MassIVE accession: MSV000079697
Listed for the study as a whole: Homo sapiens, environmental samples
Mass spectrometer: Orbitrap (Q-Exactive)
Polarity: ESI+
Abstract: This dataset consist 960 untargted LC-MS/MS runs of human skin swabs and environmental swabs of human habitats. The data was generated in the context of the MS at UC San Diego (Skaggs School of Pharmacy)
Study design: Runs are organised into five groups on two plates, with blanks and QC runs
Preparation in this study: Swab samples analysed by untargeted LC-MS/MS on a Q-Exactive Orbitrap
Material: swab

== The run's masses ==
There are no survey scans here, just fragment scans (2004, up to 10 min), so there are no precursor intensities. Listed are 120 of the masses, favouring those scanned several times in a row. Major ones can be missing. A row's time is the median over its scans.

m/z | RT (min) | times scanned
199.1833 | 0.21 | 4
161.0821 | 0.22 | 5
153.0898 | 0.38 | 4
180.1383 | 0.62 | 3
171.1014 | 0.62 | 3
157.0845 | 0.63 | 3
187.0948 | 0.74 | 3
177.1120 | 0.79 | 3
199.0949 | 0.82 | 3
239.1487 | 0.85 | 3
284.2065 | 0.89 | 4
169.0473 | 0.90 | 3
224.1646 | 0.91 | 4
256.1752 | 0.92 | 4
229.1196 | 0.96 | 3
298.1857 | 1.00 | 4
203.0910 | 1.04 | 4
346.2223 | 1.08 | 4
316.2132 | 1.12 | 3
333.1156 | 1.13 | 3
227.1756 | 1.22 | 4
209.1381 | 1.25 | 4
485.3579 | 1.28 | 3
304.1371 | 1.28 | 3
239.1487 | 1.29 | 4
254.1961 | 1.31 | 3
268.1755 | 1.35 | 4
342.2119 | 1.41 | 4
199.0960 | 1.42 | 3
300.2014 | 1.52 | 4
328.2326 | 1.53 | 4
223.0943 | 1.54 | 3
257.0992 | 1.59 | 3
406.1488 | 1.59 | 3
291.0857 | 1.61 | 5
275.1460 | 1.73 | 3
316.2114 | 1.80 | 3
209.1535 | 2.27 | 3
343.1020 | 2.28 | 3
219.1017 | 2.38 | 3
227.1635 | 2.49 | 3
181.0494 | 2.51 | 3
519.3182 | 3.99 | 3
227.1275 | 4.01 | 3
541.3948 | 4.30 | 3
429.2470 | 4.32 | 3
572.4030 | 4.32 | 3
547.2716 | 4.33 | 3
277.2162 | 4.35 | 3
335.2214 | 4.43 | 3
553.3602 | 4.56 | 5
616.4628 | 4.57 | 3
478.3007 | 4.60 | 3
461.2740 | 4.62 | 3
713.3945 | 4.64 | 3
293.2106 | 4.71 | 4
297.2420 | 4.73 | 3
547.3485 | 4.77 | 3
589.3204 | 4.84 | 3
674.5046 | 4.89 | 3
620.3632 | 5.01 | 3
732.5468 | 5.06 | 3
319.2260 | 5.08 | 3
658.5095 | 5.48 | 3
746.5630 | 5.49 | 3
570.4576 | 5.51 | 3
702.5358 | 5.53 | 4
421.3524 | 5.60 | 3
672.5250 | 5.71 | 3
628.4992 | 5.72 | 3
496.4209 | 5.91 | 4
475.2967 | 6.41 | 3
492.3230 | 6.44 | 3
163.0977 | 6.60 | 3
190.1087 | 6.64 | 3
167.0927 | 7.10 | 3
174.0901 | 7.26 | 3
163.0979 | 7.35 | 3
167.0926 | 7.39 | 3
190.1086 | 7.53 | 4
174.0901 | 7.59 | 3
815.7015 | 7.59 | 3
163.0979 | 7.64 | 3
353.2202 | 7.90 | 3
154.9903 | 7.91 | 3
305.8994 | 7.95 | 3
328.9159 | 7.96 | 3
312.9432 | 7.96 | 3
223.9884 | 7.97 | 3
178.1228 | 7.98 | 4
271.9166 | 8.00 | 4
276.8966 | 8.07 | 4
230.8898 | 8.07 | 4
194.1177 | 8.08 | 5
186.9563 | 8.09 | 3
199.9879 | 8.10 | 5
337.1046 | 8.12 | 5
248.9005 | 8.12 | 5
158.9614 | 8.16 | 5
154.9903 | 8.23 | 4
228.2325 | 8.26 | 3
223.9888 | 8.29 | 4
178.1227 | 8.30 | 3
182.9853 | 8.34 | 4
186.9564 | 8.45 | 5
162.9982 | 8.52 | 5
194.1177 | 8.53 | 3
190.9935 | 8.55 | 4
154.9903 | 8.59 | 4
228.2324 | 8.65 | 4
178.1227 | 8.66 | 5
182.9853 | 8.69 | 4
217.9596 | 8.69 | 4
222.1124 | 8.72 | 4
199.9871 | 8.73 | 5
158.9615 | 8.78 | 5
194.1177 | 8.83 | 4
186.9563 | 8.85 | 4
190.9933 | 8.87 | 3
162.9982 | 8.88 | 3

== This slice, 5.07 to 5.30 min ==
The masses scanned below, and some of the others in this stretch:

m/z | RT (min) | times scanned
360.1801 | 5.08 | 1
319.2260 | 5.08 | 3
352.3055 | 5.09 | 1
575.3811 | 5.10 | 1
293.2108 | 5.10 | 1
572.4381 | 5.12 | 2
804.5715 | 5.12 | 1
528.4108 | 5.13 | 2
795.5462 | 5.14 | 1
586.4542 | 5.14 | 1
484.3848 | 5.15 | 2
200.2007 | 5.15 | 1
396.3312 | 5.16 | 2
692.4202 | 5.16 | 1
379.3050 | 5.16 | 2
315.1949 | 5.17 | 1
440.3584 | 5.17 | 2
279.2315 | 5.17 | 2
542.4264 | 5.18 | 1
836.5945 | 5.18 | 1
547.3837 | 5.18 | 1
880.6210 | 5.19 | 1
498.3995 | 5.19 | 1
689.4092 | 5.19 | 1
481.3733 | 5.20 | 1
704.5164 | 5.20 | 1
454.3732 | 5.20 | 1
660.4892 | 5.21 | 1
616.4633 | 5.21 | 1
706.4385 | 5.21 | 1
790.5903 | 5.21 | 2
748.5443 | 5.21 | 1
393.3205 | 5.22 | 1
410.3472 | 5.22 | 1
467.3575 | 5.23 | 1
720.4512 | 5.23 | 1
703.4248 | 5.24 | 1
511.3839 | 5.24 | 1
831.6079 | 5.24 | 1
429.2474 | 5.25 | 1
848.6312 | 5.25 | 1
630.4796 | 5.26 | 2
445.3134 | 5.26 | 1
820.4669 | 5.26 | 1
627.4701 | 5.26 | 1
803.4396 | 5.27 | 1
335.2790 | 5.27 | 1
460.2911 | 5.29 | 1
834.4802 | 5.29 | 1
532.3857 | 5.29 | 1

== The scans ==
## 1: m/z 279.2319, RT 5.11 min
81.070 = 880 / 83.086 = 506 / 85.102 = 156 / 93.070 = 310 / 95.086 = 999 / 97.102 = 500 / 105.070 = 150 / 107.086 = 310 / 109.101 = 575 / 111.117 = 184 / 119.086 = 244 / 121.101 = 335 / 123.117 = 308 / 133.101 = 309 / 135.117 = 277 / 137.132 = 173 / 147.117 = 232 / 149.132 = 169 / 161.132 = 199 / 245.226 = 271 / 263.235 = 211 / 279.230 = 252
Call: Composition C18H31O2+; not identified further. Confidence 1.00.
Assigned peaks:
- 279.230 C18H31O2+ precursor
- 161.132 C12H17+
- 149.132 C11H17+
- 147.117 C11H15+
- 137.132 C10H17+
- 135.117 C10H15+
- 123.117 C9H15+
- 121.101 C9H13+
- 119.086 C9H11+
- 111.117 C8H15+
- 109.101 C8H13+
- 107.086 C8H11+
- 105.070 C8H9+
- 97.102 C7H13+
- 95.086 C7H11+
- 93.070 C7H9+
- 85.102 C6H13+
- 83.086 C6H11+
- 81.070 C6H9+

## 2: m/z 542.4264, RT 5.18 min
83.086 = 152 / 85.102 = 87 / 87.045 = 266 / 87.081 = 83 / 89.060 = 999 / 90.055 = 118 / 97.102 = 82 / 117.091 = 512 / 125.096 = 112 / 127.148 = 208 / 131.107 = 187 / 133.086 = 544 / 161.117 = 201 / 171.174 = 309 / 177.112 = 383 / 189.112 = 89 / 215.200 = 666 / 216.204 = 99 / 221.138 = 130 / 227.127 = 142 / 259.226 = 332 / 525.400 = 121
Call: Likely formula C27H56O9 ([M+NH4]+, ion C27H60NO9+). Confidence 0.99.
Assigned peaks:
- 525.400 C27H57O9+ loss of NH3
- 259.226 C15H31O3+
- 227.127 C12H19O4+
- 221.138 C10H21O5+
- 215.200 C13H27O2+
- 189.112 C9H17O4+
- 171.174 C11H23O+
- 161.117 C8H17O3+
- 131.107 C7H15O2+
- 127.148 C9H19+
- 125.096 C8H13O+
- 117.091 C6H13O2+
- 97.102 C7H13+
- 89.060 C4H9O2+
- 87.081 C5H11O+
- 87.045 C4H7O2+
- 85.102 C6H13+
- 83.086 C6H11+
Candidates for C27H56O9 [M+NH4]+, with the chance of each:
- CCCCCCCCCOCCOCCOCCOCCOCCOCCOCCOCCOCC (in silico) 0.19
- CCCCCCCCCCCOCCOCCOCCOCCOCCOCCOCCOCCO 0.08
- none of these 0.73

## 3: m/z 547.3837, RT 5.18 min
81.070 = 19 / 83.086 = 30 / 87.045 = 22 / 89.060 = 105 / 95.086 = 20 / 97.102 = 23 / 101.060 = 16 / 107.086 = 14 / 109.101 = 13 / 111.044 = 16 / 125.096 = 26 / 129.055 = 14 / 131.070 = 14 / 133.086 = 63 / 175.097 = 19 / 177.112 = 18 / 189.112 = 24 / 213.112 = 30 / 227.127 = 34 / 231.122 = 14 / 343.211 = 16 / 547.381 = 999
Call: Appears at about the same time as scan 2, and the two masses fit one molecule, C27H56O9, as [M+NH4]+ there and [M+Na]+ here. So this ion is probably C27H56NaO9+.
Assigned peaks:
- 547.381 C27H56NaO9+ precursor
- 343.211 C16H32NaO6+
- 231.122 C11H19O5+
- 227.127 C12H19O4+
- 213.112 C11H17O4+
- 189.112 C9H17O4+
- 175.097 C8H15O4+
- 131.070 C6H11O3+
- 129.055 C6H9O3+
- 125.096 C8H13O+
- 111.044 C6H7O2+
- 109.101 C8H13+
- 107.086 C8H11+
- 101.060 C5H9O2+
- 97.102 C7H13+
- 95.086 C7H11+
- 89.060 C4H9O2+
- 87.045 C4H7O2+
- 83.086 C6H11+
- 81.070 C6H9+

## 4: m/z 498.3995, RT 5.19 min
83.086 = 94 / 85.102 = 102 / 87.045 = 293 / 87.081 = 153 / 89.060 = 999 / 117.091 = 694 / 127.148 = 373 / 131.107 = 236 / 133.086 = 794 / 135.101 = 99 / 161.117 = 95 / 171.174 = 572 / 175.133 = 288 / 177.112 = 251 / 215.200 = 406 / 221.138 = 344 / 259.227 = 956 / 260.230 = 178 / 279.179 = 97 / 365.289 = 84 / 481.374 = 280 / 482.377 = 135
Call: Likely formula C25H52O8 ([M+NH4]+, ion C25H56NO8+). Confidence 0.99.
Assigned peaks:
- 481.374 C25H53O8+ loss of NH3
- 365.289 C19H41O6+
- 259.227 C15H31O3+
- 221.138 C10H21O5+
- 215.200 C13H27O2+
- 175.133 C9H19O3+
- 171.174 C11H23O+
- 161.117 C8H17O3+
- 135.101 C6H15O3+
- 131.107 C7H15O2+
- 127.148 C9H19+
- 117.091 C6H13O2+
- 89.060 C4H9O2+
- 87.081 C5H11O+
- 87.045 C4H7O2+
- 85.102 C6H13+
- 83.086 C6H11+

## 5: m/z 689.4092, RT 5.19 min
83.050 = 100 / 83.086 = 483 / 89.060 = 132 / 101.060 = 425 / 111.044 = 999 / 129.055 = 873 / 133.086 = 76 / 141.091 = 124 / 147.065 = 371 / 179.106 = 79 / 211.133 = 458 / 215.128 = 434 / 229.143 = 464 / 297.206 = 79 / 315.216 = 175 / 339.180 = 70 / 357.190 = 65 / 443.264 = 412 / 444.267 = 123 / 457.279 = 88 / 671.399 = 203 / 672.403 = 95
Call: Likely formula C35H60O13 ([M+H]+, ion C35H61O13+). Confidence 0.82.
Assigned peaks:
- 671.399 C35H59O12+ loss of H2O
- 457.279 C24H41O8+
- 443.264 C23H39O8+
- 357.190 C18H29O7+
- 339.180 C18H27O6+
- 315.216 C17H31O5+
- 297.206 C17H29O4+
- 229.143 C12H21O4+
- 215.128 C11H19O4+
- 211.133 C12H19O3+
- 179.106 C11H15O2+
- 147.065 C6H11O4+
- 141.091 C8H13O2+
- 129.055 C6H9O3+
- 111.044 C6H7O2+
- 101.060 C5H9O2+
- 89.060 C4H9O2+
- 83.086 C6H11+
- 83.050 C5H7O+

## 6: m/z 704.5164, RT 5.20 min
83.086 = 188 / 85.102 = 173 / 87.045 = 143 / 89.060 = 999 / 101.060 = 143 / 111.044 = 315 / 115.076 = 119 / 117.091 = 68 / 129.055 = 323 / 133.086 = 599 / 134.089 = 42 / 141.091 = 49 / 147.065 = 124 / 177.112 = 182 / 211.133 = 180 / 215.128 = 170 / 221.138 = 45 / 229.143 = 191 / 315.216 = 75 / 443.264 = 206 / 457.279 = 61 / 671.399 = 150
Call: Tentative composition C34H74NO13+. Confidence 0.58.
Assigned peaks:
- 315.216 C17H31O5+
- 229.143 C12H21O4+
- 221.138 C10H21O5+
- 215.128 C11H19O4+
- 211.133 C12H19O3+
- 147.065 C6H11O4+
- 141.091 C8H13O2+
- 129.055 C6H9O3+
- 117.091 C6H13O2+
- 115.076 C6H11O2+
- 111.044 C6H7O2+
- 101.060 C5H9O2+
- 89.060 C4H9O2+
- 87.045 C4H7O2+
- 85.102 C6H13+
- 83.086 C6H11+
Candidates for C34H70O13 [M+NH4]+, with the chance of each:
- CCCCCCCCCCOCCOCCOCCOCCOCCOCCOCCOCCOCCOCCOCCOCCO 0.14
- none of these 0.86

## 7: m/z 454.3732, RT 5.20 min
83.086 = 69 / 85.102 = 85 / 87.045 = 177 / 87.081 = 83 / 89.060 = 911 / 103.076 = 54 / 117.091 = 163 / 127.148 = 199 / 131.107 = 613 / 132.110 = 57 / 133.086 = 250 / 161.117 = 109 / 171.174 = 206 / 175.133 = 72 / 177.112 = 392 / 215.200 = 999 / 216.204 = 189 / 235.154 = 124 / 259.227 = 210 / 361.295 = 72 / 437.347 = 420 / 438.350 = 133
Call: Likely formula C23H48O7 ([M+NH4]+, ion C23H52NO7+). Confidence 0.99.
Assigned peaks:
- 437.347 C23H49O7+ loss of NH3
- 361.295 C20H41O5+
- 235.154 C11H23O5+
- 215.200 C13H27O2+
- 175.133 C9H19O3+
- 171.174 C11H23O+
- 161.117 C8H17O3+
- 131.107 C7H15O2+
- 127.148 C9H19+
- 117.091 C6H13O2+
- 103.076 C5H11O2+
- 89.060 C4H9O2+
- 87.081 C5H11O+
- 87.045 C4H7O2+
- 85.102 C6H13+
- 83.086 C6H11+

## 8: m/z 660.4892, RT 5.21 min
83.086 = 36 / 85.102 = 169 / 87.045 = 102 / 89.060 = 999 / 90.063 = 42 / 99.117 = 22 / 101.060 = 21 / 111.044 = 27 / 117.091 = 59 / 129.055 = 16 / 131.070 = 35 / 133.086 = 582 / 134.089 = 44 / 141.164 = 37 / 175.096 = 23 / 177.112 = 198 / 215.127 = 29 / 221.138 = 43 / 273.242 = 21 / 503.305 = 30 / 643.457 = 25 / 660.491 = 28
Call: [M+NH4]+ of C32H66O12; a weak lead is CCCCCCCCCCOCCOCCOCCOCCOCCOCCOCCOCCOCCOCCOCCO or something close to it. Confidence 0.59.
Assigned peaks:
- 660.491 C32H70NO12+ precursor
- 221.138 C10H21O5+
- 117.091 C6H13O2+
- 89.060 C4H9O2+
- 87.045 C4H7O2+
- 85.102 C6H13+

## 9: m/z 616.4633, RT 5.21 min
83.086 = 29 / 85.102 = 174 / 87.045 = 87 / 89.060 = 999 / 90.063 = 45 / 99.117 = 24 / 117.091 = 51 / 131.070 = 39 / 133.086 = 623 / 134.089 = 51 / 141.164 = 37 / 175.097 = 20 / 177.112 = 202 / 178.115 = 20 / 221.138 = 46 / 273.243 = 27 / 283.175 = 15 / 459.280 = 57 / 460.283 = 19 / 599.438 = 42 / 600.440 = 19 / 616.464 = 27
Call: [M+NH4]+ of C30H62O11; a weak lead is CCCCCCCCCCOCCOCCOCCOCCOCCOCCOCCOCCOCCOCCO or something close to it. Confidence 0.60.
Assigned peaks:
- 616.464 C30H66NO11+ precursor
- 599.438 C30H63O11+ loss of NH3
- 459.280 C20H43O11+
- 221.138 C10H21O5+
- 117.091 C6H13O2+
- 89.060 C4H9O2+
- 87.045 C4H7O2+
- 85.102 C6H13+

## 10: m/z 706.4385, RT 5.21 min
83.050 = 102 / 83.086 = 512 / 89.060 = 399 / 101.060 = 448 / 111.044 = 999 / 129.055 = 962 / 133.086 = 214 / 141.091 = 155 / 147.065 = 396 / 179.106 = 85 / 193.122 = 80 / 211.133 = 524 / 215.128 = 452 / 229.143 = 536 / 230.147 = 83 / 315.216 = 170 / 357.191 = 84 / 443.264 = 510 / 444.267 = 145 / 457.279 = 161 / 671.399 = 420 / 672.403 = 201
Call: Elutes with scan 5, and together they fit one molecule, C35H60O13, as [M+H]+ there and [M+NH4]+ here. The ion is then C35H64NO13+.
Assigned peaks:
- 671.399 C35H59O12+ loss of H2O + NH3
- 457.279 C24H41O8+
- 443.264 C23H39O8+
- 357.191 C18H29O7+
- 315.216 C17H31O5+
- 229.143 C12H21O4+
- 215.128 C11H19O4+
- 211.133 C12H19O3+
- 193.122 C12H17O2+
- 179.106 C11H15O2+
- 147.065 C6H11O4+
- 141.091 C8H13O2+
- 129.055 C6H9O3+
- 111.044 C6H7O2+
- 101.060 C5H9O2+
- 89.060 C4H9O2+
- 83.086 C6H11+
- 83.050 C5H7O+

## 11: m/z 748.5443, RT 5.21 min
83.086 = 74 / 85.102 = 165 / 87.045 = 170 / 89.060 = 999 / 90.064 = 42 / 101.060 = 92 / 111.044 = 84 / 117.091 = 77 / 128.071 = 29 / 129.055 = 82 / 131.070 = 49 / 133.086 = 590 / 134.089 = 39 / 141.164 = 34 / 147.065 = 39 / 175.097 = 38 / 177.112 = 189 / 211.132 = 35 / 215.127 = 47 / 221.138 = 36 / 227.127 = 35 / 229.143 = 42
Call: Likely formula C36H74O14 ([M+NH4]+, ion C36H78NO14+). A better scan would help confirm this. Confidence 0.71.
Assigned peaks:
- 229.143 C12H21O4+
- 215.127 C11H19O4+
- 131.070 C6H11O3+
- 129.055 C6H9O3+
- 117.091 C6H13O2+
- 111.044 C6H7O2+
- 101.060 C5H9O2+
- 89.060 C4H9O2+
- 87.045 C4H7O2+
- 85.102 C6H13+
- 83.086 C6H11+
Candidates for C36H74O14 [M+NH4]+, with the chance of each:
- CCCCCCCCCCOCCOCCOCCOCCOCCOCCOCCOCCOCCOCCOCCOCCOCCO 0.24
- none of these 0.76

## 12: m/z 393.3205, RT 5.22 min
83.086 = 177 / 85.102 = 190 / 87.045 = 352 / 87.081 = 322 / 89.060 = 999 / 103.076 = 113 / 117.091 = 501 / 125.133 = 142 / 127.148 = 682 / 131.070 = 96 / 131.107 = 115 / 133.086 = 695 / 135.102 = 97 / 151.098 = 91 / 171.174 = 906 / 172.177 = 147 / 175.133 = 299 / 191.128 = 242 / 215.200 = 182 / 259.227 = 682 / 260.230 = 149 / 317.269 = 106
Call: Tentative composition C21H45O6+. Confidence 0.65.
Assigned peaks:
- 317.269 C18H37O4+ loss of C3H8O2
- 259.227 C15H31O3+
- 215.200 C13H27O2+
- 191.128 C9H19O4+
- 175.133 C9H19O3+
- 171.174 C11H23O+
- 135.102 C6H15O3+
- 131.107 C7H15O2+
- 131.070 C6H11O3+
- 127.148 C9H19+
- 125.133 C9H17+
- 117.091 C6H13O2+
- 103.076 C5H11O2+
- 87.081 C5H11O+
- 87.045 C4H7O2+
- 85.102 C6H13+
- 83.086 C6H11+

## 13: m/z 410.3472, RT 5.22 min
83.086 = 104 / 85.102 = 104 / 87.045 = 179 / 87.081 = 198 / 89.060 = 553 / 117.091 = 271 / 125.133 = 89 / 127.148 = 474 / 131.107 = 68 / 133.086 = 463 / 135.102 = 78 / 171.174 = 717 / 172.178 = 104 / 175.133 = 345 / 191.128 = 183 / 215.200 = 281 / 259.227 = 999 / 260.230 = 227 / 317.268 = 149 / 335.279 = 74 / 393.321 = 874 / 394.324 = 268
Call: Likely formula C21H44O6 ([M+NH4]+, ion C21H48NO6+). Confidence 0.97. Class: Organooxygen compounds.
Assigned peaks:
- 393.321 C21H45O6+ loss of NH3
- 335.279 C18H39O5+ loss of C3H9NO
- 317.268 C18H37O4+
- 215.200 C13H27O2+
- 191.128 C9H19O4+
- 175.133 C9H19O3+
- 171.174 C11H23O+
- 135.102 C6H15O3+
- 131.107 C7H15O2+
- 127.148 C9H19+
- 125.133 C9H17+
- 117.091 C6H13O2+
- 87.081 C5H11O+
- 87.045 C4H7O2+
- 85.102 C6H13+
- 83.086 C6H11+

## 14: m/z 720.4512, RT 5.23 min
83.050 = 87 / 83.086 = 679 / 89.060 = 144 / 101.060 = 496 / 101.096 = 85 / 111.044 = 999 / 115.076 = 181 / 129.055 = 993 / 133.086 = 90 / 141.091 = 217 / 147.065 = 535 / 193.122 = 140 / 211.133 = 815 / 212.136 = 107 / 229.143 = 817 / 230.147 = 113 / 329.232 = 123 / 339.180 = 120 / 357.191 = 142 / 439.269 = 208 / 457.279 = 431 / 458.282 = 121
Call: Likely formula C36H62O13 ([M+NH4]+, ion C36H66NO13+). Confidence 0.93.
Assigned peaks:
- 457.279 C24H41O8+
- 439.269 C24H39O7+
- 357.191 C18H29O7+
- 339.180 C18H27O6+
- 329.232 C18H33O5+
- 229.143 C12H21O4+
- 211.133 C12H19O3+
- 193.122 C12H17O2+
- 147.065 C6H11O4+
- 141.091 C8H13O2+
- 129.055 C6H9O3+
- 115.076 C6H11O2+
- 111.044 C6H7O2+
- 101.096 C6H13O+
- 101.060 C5H9O2+
- 89.060 C4H9O2+
- 83.086 C6H11+
- 83.050 C5H7O+
Candidates for C36H62O13 [M+NH4]+, with the chance of each:
- O=C(O)CCCCC(=O)OCCCCCCOC(=O)CCCCC(=O)OCCCCCCOC(=O)CCCCC(=O)OCCCCCCO (in silico) 0.12
- none of these 0.88

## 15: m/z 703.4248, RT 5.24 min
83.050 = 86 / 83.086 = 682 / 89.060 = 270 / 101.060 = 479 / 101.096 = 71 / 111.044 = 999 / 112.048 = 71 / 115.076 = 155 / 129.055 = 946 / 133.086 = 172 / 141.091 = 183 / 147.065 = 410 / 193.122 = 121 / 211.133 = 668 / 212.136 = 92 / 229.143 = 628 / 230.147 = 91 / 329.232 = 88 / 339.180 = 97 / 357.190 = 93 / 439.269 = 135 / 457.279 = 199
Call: Comes out with scan 14, and together they fit one molecule, C36H62O13, as [M+NH4]+ there and [M+H]+ here. So this ion is probably C36H63O13+.
Assigned peaks:
- 457.279 C24H41O8+
- 439.269 C24H39O7+
- 357.190 C18H29O7+
- 339.180 C18H27O6+
- 329.232 C18H33O5+
- 229.143 C12H21O4+
- 211.133 C12H19O3+
- 193.122 C12H17O2+
- 147.065 C6H11O4+
- 141.091 C8H13O2+
- 129.055 C6H9O3+
- 115.076 C6H11O2+
- 111.044 C6H7O2+
- 101.096 C6H13O+
- 101.060 C5H9O2+
- 89.060 C4H9O2+
- 83.086 C6H11+
- 83.050 C5H7O+

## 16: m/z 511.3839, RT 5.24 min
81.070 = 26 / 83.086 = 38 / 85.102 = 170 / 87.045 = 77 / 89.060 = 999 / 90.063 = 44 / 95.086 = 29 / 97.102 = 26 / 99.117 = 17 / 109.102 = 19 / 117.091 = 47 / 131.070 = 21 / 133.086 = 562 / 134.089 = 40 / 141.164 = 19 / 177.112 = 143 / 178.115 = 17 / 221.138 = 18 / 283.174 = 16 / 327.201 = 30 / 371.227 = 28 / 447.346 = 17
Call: Tentative composition C26H55O9+. Confidence 0.64.
Assigned peaks:
- 117.091 C6H13O2+
- 89.060 C4H9O2+
- 87.045 C4H7O2+
- 85.102 C6H13+
Candidates for C26H54O9 [M+H]+, with the chance of each:
- CCCCCCCCCCOCCOCCOCCOCCOCCOCCOCCOCCO 0.32
- CC(C)CCCCCCCOCCOCCOCCOCCOCCOCCOCCOCCO 0.03
- none of these 0.65

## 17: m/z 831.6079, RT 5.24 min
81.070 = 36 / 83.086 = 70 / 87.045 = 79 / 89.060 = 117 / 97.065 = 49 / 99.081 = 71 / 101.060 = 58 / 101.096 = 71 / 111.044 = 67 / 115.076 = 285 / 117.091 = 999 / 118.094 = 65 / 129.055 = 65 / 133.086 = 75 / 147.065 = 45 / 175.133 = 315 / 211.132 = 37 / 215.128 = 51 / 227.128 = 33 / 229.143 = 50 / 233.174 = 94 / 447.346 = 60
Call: Tentatively CC(O)COC(C)COC(C)COC(C)COC(C)COC(C)COC(C)COC(C)COC(C)COC(C)COC(C)COC(C)COC(C)COC(C)CO (C42H86O15, [M+H]+). A better scan would help confirm this. Confidence 0.65.
Assigned peaks:
- 447.346 C28H47O4+
- 233.174 C12H25O4+
- 229.143 C12H21O4+
- 215.128 C11H19O4+
- 175.133 C9H19O3+
- 147.065 C6H11O4+
- 129.055 C6H9O3+
- 117.091 C6H13O2+
- 115.076 C6H11O2+
- 111.044 C6H7O2+
- 101.096 C6H13O+
- 101.060 C5H9O2+
- 99.081 C6H11O+
- 97.065 C6H9O+
- 89.060 C4H9O2+
- 87.045 C4H7O2+
- 83.086 C6H11+
Candidates for C42H86O15 [M+H]+, with the chance of each:
- CC(O)COC(C)COC(C)COC(C)COC(C)COC(C)COC(C)COC(C)COC(C)COC(C)COC(C)COC(C)COC(C)COC(C)CO 0.65
- OCCCOCCCOCCCOCCCOCCCOCCCOCCCOCCCOCCCOCCCOCCCOCCCOCCCOCCCO 0.03
- none of these 0.32

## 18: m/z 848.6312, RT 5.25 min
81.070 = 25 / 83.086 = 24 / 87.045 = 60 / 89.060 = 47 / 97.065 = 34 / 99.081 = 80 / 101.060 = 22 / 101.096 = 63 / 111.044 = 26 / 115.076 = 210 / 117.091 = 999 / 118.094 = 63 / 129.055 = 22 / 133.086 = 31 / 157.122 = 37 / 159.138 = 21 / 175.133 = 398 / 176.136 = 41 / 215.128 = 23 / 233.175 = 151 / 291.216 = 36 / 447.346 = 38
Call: Elutes with scan 17, and the two masses fit one molecule, C42H86O15, as [M+H]+ there and [M+NH4]+ here. [M+NH4]+ of C42H86O15, probably CC(O)COC(C)COC(C)COC(C)COC(C)COC(C)COC(C)COC(C)COC(C)COC(C)COC(C)COC(C)COC(C)COC(C)CO. Confidence 0.78. Class: Organooxygen compounds.
Assigned peaks:
- 233.175 C12H25O4+
- 175.133 C9H19O3+
- 117.091 C6H13O2+
- 115.076 C6H11O2+
- 101.096 C6H13O+
- 99.081 C6H11O+
- 89.060 C4H9O2+
- 87.045 C4H7O2+
Candidates for C42H86O15 [M+NH4]+, with the chance of each:
- CC(O)COC(C)COC(C)COC(C)COC(C)COC(C)COC(C)COC(C)COC(C)COC(C)COC(C)COC(C)COC(C)COC(C)CO 0.78
- none of these 0.22

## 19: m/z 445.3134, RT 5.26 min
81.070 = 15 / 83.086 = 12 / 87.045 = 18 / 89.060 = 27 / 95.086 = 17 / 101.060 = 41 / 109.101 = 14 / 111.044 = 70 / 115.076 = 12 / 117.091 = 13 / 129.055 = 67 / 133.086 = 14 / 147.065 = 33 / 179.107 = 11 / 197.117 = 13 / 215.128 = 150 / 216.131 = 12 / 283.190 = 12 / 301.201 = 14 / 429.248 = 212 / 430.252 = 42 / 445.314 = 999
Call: Likely formula C22H46O7 ([M+Na]+, ion C22H46NaO7+). This ion alone may not settle the call. Confidence 0.93.
Assigned peaks:
- 445.314 C22H46NaO7+ precursor
- 215.128 C11H19O4+
- 197.117 C11H17O3+
- 179.107 C11H15O2+
- 147.065 C6H11O4+
- 129.055 C6H9O3+
- 117.091 C6H13O2+
- 115.076 C6H11O2+
- 111.044 C6H7O2+
- 109.101 C8H13+
- 101.060 C5H9O2+
- 95.086 C7H11+
- 89.060 C4H9O2+
- 87.045 C4H7O2+
- 83.086 C6H11+
- 81.070 C6H9+

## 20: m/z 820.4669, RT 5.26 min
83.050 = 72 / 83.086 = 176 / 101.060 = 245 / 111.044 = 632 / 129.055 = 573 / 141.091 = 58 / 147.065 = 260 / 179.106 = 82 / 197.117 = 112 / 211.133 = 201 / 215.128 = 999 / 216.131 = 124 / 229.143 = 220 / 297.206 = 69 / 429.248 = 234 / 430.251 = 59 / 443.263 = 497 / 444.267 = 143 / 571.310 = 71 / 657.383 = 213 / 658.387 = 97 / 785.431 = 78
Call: Tentative composition C40H70NO16+. Confidence 0.60.
Assigned peaks:
- 785.431 C40H65O15+ loss of H2O + NH3
- 657.383 C34H57O12+
- 571.310 C29H47O11+
- 443.263 C23H39O8+
- 429.248 C22H37O8+
- 297.206 C17H29O4+
- 229.143 C12H21O4+
- 215.128 C11H19O4+
- 211.133 C12H19O3+
- 197.117 C11H17O3+
- 179.106 C11H15O2+
- 147.065 C6H11O4+
- 141.091 C8H13O2+
- 129.055 C6H9O3+
- 111.044 C6H7O2+
- 101.060 C5H9O2+
- 83.086 C6H11+
- 83.050 C5H7O+

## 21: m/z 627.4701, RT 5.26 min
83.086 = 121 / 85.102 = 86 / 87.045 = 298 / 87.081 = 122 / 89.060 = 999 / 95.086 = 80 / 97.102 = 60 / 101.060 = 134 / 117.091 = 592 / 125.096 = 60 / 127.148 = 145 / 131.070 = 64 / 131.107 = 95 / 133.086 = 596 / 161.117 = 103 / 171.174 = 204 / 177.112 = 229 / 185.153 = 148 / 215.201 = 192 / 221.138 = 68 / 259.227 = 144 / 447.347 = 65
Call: Tentative composition C32H67O11+. This ion alone may not settle the call. Confidence 0.55.
Assigned peaks:
- 259.227 C15H31O3+
- 221.138 C10H21O5+
- 215.201 C13H27O2+
- 185.153 C11H21O2+
- 171.174 C11H23O+
- 161.117 C8H17O3+
- 131.107 C7H15O2+
- 131.070 C6H11O3+
- 127.148 C9H19+
- 125.096 C8H13O+
- 117.091 C6H13O2+
- 101.060 C5H9O2+
- 97.102 C7H13+
- 95.086 C7H11+
- 89.060 C4H9O2+
- 87.081 C5H11O+
- 87.045 C4H7O2+
- 85.102 C6H13+
- 83.086 C6H11+

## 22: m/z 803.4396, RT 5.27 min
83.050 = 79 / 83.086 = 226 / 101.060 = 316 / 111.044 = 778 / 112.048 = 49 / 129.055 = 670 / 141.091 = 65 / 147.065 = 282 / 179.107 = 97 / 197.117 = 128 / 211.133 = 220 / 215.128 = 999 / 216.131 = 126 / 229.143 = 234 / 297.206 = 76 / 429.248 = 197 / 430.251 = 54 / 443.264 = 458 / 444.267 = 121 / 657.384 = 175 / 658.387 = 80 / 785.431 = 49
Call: Neutral losses: C6H10O4 to 657.384. Fragments with one fitting formula: 111.044 C6H7O2+, 101.060 C5H9O2+, 83.086 C6H11+, 83.050 C5H7O+. Formula: undetermined. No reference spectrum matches.

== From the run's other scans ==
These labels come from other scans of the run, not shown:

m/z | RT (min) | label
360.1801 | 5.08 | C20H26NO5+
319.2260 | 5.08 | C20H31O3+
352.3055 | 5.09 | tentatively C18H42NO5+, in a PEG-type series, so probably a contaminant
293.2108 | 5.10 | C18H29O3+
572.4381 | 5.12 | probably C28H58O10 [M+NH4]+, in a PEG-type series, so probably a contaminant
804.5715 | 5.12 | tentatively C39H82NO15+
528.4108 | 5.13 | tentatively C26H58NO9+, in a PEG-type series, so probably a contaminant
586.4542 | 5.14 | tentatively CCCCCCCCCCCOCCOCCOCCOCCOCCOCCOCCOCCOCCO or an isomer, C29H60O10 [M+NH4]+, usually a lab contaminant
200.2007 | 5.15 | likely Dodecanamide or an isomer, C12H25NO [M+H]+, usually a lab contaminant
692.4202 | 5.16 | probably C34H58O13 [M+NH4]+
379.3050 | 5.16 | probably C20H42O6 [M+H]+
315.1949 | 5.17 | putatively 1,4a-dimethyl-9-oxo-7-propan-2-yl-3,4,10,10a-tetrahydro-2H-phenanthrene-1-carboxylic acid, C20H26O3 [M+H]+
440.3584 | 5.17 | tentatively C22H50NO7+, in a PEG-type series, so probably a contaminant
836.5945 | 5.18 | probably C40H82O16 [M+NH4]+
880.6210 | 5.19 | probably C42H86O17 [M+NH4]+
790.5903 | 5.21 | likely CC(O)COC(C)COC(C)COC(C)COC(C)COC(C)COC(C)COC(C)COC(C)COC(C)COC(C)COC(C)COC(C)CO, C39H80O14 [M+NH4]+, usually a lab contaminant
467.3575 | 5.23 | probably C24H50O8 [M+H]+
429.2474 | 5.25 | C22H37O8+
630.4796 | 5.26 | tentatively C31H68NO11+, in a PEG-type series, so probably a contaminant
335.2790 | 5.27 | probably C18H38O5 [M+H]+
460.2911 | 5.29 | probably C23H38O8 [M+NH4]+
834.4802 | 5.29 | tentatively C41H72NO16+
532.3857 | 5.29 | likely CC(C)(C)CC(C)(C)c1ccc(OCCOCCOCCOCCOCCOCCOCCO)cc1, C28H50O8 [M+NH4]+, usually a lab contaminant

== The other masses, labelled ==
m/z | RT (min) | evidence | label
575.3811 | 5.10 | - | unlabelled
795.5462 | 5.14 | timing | probably [M+Na]+ of the molecule that gives 790.5903 (C39H80O14), usually a lab contaminant
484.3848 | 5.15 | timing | probably [M+NH4]+ of the molecule that gives 467.3575 (C24H50O8)
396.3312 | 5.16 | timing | probably [M+NH4]+ of the molecule that gives 379.3050 (C20H42O6)
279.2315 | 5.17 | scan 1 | C18H31O2+
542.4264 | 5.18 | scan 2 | probably C27H56O9 [M+NH4]+, in a PEG-type series, so probably a contaminant
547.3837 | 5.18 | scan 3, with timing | probably [M+Na]+ of the molecule that gives 542.4264 (C27H56O9), in a PEG-type series, so probably a contaminant
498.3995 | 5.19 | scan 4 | probably C25H52O8 [M+NH4]+, in a PEG-type series, so probably a contaminant
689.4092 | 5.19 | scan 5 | probably C35H60O13 [M+H]+
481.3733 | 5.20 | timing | probably [M+H]+ of the molecule that gives 498.3995 (C25H52O8), in a PEG-type series, so probably a contaminant
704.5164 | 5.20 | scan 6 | tentatively C34H74NO13+, in a PEG-type series, so probably a contaminant
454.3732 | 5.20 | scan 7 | probably C23H48O7 [M+NH4]+, in a PEG-type series, so probably a contaminant
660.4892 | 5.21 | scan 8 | tentatively CCCCCCCCCCOCCOCCOCCOCCOCCOCCOCCOCCOCCOCCOCCO or an isomer, C32H66O12 [M+NH4]+, usually a lab contaminant
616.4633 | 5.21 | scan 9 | tentatively CCCCCCCCCCOCCOCCOCCOCCOCCOCCOCCOCCOCCOCCO or an isomer, C30H62O11 [M+NH4]+, usually a lab contaminant
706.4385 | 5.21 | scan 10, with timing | probably [M+NH4]+ of the molecule that gives 689.4092 (C35H60O13)
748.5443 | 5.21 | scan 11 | probably C36H74O14 [M+NH4]+, in a PEG-type series, so probably a contaminant
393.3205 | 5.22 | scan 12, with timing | probably [M+H]+ of the molecule that gives 410.3472 (C21H44O6), in a PEG-type series, so probably a contaminant
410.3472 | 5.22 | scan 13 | probably C21H44O6 [M+NH4]+, in a PEG-type series, so probably a contaminant
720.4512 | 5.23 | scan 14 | probably C36H62O13 [M+NH4]+
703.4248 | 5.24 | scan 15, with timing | probably [M+H]+ of the molecule that gives 720.4512 (C36H62O13)
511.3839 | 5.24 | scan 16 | tentatively C26H55O9+
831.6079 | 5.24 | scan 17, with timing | probably [M+H]+ of the molecule that gives 848.6312 (C42H86O15), usually a lab contaminant
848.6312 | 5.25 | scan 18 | likely CC(O)COC(C)COC(C)COC(C)COC(C)COC(C)COC(C)COC(C)COC(C)COC(C)COC(C)COC(C)COC(C)COC(C)CO, C42H86O15 [M+NH4]+, usually a lab contaminant
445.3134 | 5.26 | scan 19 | probably C22H46O7 [M+Na]+
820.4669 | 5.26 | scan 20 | tentatively C40H70NO16+
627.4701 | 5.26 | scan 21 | tentatively C32H67O11+, in a PEG-type series, so probably a contaminant
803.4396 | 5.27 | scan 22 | unlabelled

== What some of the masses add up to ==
- At 5.16 min, 2 masses probably come from one molecule, C20H42O6: 379.3050 [M+H]+ and 396.3312 [M+NH4]+.
- At 5.18 min, 2 masses probably come from one molecule, C27H56O9, in a PEG-type series, so probably a contaminant: 542.4264 [M+NH4]+ and 547.3837 [M+Na]+.
- At 5.19 min, 2 masses probably come from one molecule, C25H52O8, in a PEG-type series, so probably a contaminant: 498.3995 [M+NH4]+ and 481.3733 [M+H]+.
- At 5.19 min, 2 masses probably come from one molecule, C35H60O13: 689.4092 [M+H]+ and 706.4385 [M+NH4]+.
- At 5.21 min, 2 masses probably come from one molecule, likely CC(O)COC(C)COC(C)COC(C)COC(C)COC(C)COC(C)COC(C)COC(C)COC(C)COC(C)COC(C)COC(C)CO (C39H80O14), usually a lab contaminant: 790.5903 [M+NH4]+ and 795.5462 [M+Na]+.
- At 5.22 min, 2 masses probably come from one molecule, C21H44O6, in a PEG-type series, so probably a contaminant: 410.3472 [M+NH4]+ and 393.3205 [M+H]+.
- At 5.23 min, 2 masses probably come from one molecule, C24H50O8: 467.3575 [M+H]+ and 484.3848 [M+NH4]+.
- At 5.23 min, 2 masses probably come from one molecule, C36H62O13: 720.4512 [M+NH4]+ and 703.4248 [M+H]+.
- At 5.25 min, 2 masses probably come from one molecule, likely CC(O)COC(C)COC(C)COC(C)COC(C)COC(C)COC(C)COC(C)COC(C)COC(C)COC(C)COC(C)COC(C)COC(C)CO (C42H86O15), usually a lab contaminant: 848.6312 [M+NH4]+ and 831.6079 [M+H]+.